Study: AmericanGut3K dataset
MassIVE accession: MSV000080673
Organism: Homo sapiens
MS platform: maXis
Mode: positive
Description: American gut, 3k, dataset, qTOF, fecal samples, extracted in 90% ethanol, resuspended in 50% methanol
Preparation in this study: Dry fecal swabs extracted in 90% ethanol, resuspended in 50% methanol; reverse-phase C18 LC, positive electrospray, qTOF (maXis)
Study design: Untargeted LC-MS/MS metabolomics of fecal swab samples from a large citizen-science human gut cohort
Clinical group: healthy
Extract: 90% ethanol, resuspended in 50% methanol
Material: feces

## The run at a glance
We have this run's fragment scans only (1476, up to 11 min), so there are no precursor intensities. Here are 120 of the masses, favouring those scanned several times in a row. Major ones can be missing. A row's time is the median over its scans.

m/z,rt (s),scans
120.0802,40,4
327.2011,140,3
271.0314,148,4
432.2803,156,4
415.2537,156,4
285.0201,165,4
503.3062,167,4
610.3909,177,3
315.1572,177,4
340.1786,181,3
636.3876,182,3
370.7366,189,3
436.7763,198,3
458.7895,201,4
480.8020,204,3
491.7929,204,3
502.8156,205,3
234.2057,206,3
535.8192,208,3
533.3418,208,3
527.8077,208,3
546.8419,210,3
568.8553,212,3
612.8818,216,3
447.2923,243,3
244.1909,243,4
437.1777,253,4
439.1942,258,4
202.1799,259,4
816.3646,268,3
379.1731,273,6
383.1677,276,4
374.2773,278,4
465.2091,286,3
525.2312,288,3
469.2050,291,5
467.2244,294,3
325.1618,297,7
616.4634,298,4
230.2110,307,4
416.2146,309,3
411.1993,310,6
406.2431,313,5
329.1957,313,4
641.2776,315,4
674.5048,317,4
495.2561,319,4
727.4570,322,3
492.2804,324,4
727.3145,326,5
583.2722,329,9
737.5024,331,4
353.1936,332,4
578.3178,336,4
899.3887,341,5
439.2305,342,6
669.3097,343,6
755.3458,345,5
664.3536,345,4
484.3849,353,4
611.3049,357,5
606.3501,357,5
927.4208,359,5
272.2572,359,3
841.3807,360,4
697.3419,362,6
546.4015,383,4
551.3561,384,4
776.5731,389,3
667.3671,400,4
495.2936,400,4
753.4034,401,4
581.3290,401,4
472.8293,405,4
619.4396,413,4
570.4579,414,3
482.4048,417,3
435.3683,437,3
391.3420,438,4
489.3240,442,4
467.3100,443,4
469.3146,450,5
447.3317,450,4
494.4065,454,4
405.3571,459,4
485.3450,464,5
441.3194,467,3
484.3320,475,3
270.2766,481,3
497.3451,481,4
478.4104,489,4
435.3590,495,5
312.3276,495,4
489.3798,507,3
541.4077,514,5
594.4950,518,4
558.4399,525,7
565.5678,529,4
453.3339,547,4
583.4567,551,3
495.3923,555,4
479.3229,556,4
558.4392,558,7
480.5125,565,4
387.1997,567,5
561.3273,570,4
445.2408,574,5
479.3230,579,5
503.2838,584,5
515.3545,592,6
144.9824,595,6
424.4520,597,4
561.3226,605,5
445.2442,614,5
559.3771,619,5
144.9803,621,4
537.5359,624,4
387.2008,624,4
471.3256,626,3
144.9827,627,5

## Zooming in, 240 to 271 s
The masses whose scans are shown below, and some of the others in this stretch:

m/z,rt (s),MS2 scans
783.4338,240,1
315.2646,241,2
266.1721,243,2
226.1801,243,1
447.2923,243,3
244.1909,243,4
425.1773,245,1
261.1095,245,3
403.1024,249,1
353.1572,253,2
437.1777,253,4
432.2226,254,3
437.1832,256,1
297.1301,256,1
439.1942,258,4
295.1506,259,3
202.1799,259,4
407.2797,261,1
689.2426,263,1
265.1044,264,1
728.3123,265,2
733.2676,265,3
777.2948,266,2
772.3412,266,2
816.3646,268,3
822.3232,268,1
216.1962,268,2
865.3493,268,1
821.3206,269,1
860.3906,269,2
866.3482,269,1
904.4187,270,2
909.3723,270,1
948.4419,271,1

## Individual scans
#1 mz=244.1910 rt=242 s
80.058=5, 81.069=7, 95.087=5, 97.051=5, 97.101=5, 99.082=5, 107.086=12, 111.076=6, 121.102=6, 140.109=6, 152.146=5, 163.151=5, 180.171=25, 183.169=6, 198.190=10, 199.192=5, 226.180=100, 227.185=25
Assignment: C13H26NO3+; most likely C13H25NO3 as [M+H]+. No structure assigned. This scan alone may not settle the call.
Assigned peaks:
m/z 81.069 C6H9+
m/z 97.101 C7H13+
m/z 107.086 C8H11+
m/z 226.180 C13H24NO2+ (loss of H2O)

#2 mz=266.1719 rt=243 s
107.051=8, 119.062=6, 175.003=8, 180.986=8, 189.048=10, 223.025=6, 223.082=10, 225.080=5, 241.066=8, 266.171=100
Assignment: Elutes with scan 1, and the two masses fit one molecule, C13H25NO3, as [M+H]+ there and [M+Na]+ here. That would make the ion C13H25NNaO3+.

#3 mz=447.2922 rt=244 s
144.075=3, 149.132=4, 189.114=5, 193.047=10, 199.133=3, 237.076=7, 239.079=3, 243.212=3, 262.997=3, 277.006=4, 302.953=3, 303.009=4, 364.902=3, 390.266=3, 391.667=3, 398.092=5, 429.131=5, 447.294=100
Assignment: The ion is C21H44NaO8+. This ion alone may not settle the call.

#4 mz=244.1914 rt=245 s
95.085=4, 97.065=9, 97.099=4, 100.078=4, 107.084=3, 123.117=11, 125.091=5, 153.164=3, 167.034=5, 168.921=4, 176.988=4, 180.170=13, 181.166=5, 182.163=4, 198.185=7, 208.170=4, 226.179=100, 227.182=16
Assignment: C13H26NO3+; most likely C13H25NO3 as [M+H]+. No structure assigned. This scan alone may not settle the call.
Candidates for C13H25NO3 [M+H]+, with the chance of each:
N-Undecanoylglycine, CCCCCCCCCCC(=O)NCC(=O)O: 38%
none of these: 62%
Assigned peaks:
m/z 97.065 C6H9O+
m/z 123.117 C9H15+
m/z 198.185 C12H24NO+ (loss of CH2O2)
m/z 226.179 C13H24NO2+ (loss of H2O)

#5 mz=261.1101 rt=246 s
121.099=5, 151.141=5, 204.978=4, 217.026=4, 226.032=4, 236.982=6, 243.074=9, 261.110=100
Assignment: The ion is C13H18NaO4+. This ion alone may not settle the call.

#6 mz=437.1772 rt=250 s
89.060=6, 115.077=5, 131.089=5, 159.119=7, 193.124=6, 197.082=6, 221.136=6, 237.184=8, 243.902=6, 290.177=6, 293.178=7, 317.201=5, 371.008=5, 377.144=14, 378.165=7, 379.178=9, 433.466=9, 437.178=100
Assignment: Best ion formula, uncertain: C20H30NaO9+. This scan alone may not settle the call.

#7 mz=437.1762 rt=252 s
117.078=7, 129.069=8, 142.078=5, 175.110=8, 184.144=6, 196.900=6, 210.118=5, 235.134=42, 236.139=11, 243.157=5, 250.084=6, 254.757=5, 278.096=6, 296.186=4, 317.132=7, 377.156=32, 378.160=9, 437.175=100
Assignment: The ion is C20H30NaO9+. This scan alone may not settle the call.

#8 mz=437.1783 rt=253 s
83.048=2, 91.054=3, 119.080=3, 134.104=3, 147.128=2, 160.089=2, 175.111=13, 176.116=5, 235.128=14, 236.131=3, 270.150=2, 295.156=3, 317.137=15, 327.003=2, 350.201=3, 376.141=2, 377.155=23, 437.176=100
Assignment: Best ion formula, uncertain: C20H30NaO9+.
Assigned peaks:
m/z 83.048 C5H7O+
m/z 91.054 C7H7+
m/z 175.111 C12H15O+
m/z 235.128 C12H20NaO3+
m/z 377.155 C18H26NaO7+ (loss of C2H4O2)
m/z 437.176 C20H30NaO9+ (precursor)

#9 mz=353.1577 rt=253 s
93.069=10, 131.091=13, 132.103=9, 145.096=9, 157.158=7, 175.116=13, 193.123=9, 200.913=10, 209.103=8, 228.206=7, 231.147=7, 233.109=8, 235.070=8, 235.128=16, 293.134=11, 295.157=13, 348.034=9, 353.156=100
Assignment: The ion is C16H26NaO7+. This scan alone may not settle the call.

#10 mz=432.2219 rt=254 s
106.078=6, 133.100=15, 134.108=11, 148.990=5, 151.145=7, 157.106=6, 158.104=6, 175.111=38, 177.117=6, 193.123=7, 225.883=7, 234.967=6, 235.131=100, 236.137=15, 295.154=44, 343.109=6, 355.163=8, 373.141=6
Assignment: Best ion formula, uncertain: C20H34NO9+.
Assigned peaks:
m/z 133.100 C10H13+
m/z 175.111 C12H15O+
m/z 193.123 C12H17O2+
m/z 235.131 C14H19O3+
m/z 295.154 C16H23O5+

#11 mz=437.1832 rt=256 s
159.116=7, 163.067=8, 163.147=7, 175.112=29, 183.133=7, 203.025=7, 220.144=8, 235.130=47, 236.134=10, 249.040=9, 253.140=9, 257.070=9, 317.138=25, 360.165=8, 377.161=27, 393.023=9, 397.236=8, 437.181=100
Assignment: Losses from the precursor: C2H4O2 to 377.161. By mass alone: 163.147 C12H19+, 159.116 C12H15+. No formula scored well. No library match.

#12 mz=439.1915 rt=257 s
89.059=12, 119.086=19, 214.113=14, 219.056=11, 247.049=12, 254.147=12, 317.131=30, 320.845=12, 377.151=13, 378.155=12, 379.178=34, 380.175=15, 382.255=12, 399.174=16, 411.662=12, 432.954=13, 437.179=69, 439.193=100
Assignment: Best ion formula, uncertain: C20H32NaO9+. This scan alone may not settle the call.

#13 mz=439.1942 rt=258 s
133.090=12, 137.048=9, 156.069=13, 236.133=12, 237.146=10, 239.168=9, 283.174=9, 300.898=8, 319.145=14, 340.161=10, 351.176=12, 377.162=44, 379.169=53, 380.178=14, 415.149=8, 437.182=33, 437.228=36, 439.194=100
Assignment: Best ion formula, uncertain: C20H32NaO9+. This scan alone may not settle the call.

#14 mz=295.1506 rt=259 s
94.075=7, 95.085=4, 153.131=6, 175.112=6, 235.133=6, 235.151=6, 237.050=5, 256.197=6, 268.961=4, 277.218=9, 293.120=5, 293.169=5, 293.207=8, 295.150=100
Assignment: The ion is C14H24NaO5+. This scan alone may not settle the call.

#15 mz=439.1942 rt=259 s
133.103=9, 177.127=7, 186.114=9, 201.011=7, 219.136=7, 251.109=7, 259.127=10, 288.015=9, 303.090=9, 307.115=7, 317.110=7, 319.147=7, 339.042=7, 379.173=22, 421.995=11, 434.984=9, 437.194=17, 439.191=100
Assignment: The ion is C20H32NaO9+. This scan alone may not settle the call.

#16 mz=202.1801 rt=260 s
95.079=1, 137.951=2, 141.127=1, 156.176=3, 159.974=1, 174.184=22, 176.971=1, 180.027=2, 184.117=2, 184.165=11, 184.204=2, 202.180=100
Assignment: C11H24NO2+; most likely C11H23NO2 as [M+H]+. No structure assigned. This scan alone may not settle the call.
Assigned peaks:
m/z 141.127 C9H17O+ (loss of C2H7NO)
m/z 174.184 C10H24NO+ (loss of CO)
m/z 202.180 C11H24NO2+ (precursor)

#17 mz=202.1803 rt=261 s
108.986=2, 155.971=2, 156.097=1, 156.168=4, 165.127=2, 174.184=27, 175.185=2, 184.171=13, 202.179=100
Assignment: C11H24NO2+; most likely C11H23NO2 as [M+H]+. No structure assigned. This scan alone may not settle the call.
Assigned peaks:
m/z 174.184 C10H24NO+ (loss of CO)
m/z 202.179 C11H24NO2+ (precursor)

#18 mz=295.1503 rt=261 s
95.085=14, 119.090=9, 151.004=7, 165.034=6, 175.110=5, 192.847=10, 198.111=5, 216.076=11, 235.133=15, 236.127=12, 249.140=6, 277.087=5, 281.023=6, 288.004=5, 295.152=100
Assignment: Best ion formula, uncertain: C14H24NaO5+. This scan alone may not settle the call.

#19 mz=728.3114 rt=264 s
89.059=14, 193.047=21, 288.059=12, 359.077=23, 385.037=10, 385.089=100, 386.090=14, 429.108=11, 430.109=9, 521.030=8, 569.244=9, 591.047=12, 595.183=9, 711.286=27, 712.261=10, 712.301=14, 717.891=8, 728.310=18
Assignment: Best ion formula, uncertain: C34H50NO16+. This ion alone may not settle the call.
Assigned peaks:
m/z 89.059 C4H9O2+
m/z 385.089 C20H17O8+
m/z 386.090 C12H20NO13+
m/z 429.108 C14H23NO14+•
m/z 569.244 C24H41O15+
m/z 711.286 C34H47O16+ (loss of NH3)
m/z 728.310 C34H50NO16+ (precursor)

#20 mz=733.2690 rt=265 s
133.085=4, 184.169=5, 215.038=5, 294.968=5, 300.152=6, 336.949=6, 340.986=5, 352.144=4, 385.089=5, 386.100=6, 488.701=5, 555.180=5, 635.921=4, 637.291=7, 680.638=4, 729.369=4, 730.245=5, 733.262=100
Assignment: Best ion formula, uncertain: C34H46NaO16+. This scan alone may not settle the call.

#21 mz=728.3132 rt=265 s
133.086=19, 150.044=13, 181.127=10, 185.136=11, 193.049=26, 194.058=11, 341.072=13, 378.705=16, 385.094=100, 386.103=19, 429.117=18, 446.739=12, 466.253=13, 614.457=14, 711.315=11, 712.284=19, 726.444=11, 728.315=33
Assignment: Best ion formula, uncertain: C34H50NO16+. This ion alone may not settle the call.
Assigned peaks:
m/z 133.086 C6H13O3+
m/z 193.049 C10H9O4+
m/z 194.058 C10H10O4+•
m/z 341.072 C11H17O12+
m/z 385.094 C23H15NO5+•
m/z 386.103 C23H16NO5+
m/z 466.253 C25H38O8+•
m/z 712.284 C33H46NO16+ (loss of CH4)
m/z 728.315 C34H50NO16+ (precursor)

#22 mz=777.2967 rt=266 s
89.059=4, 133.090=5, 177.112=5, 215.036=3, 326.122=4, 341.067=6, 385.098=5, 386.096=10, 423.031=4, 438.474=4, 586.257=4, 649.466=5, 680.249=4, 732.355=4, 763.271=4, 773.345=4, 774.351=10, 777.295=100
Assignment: By mass alone: 89.059 C4H9O2+. Possible markers: 89.059 (polyethylene glycol unit). No formula scored well. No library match.

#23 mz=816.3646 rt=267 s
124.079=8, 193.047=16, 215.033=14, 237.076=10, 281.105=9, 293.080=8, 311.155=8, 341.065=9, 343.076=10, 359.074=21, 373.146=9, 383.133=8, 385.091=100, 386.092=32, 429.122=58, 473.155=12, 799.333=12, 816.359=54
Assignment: Losses from the precursor: NH3 to 799.333. No formula scored well. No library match.

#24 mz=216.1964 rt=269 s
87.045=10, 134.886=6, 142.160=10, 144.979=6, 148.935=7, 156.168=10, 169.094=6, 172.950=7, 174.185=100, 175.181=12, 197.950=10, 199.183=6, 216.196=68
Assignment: C12H26NO2+; most likely C12H25NO2 as [M+H]+. No structure assigned. This scan alone may not settle the call.
Candidates for C12H25NO2 [M+H]+, with the chance of each:
CC(=O)NCCCCCCCCCCO (in silico): 13%
CCCCCCCCN(CCO)C(C)=O (in silico): 4%
none of these: 83%
Assigned peaks:
m/z 87.045 C4H7O2+
m/z 142.160 C9H20N+ (loss of C3H6O2)
m/z 174.185 C10H24NO+ (loss of C2H2O)
m/z 216.196 C12H26NO2+ (precursor)

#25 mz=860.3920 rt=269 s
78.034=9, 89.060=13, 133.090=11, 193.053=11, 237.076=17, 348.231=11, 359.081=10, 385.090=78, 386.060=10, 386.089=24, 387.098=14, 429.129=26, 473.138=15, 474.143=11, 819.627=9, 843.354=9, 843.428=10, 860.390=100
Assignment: By mass alone: 89.060 C4H9O2+, 78.034 C5H4N+. Possible markers: 89.060 (polyethylene glycol unit). No formula scored well. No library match.

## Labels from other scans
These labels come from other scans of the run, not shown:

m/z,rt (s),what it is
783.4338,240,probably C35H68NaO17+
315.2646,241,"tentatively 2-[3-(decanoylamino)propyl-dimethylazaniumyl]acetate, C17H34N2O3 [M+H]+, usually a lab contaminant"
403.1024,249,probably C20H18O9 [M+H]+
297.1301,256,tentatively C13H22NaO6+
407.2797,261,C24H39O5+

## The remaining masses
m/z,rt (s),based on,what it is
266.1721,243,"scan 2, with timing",probably [M+Na]+ of the molecule that gives 244.1909 (C13H25NO3)
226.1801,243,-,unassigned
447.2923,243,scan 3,probably C21H44NaO8+
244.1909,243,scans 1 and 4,probably C13H25NO3 [M+H]+
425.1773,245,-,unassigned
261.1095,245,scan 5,probably C13H18NaO4+
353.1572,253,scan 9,probably C16H26NaO7+
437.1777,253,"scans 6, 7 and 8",tentatively C20H30NaO9+
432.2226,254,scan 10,tentatively C20H34NO9+
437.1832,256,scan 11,unassigned
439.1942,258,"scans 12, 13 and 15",tentatively C20H32NaO9+
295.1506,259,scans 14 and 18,probably C14H24NaO5+
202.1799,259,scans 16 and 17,probably C11H23NO2 [M+H]+
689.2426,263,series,"probably an ethoxylated polymer, one of a series with steps of C2H4O"
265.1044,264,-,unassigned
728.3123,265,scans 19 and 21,"tentatively C34H50NO16+, in a PEG-type series, so probably a contaminant"
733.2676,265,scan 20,"tentatively C34H46NaO16+, in a PEG-type series, so probably a contaminant"
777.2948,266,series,"probably an ethoxylated polymer, one of a series with steps of C2H4O"
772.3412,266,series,"probably an ethoxylated polymer, one of a series with steps of C2H4O"
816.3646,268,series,"probably an ethoxylated polymer, one of a series with steps of C2H4O"
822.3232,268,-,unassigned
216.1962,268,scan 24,probably C12H25NO2 [M+H]+
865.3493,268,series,"probably an ethoxylated polymer, one of a series with steps of C2H4O"
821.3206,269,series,"probably an ethoxylated polymer, one of a series with steps of C2H4O"
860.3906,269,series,"probably an ethoxylated polymer, one of a series with steps of C2H4O"
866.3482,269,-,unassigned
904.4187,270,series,"probably an ethoxylated polymer, one of a series with steps of C2H4O"
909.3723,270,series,"probably an ethoxylated polymer, one of a series with steps of C2H4O"
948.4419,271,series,"probably an ethoxylated polymer, one of a series with steps of C2H4O"

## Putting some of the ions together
- At 243 s, 2 masses probably come from one molecule, C13H25NO3: 244.1909 [M+H]+ and 266.1721 [M+Na]+.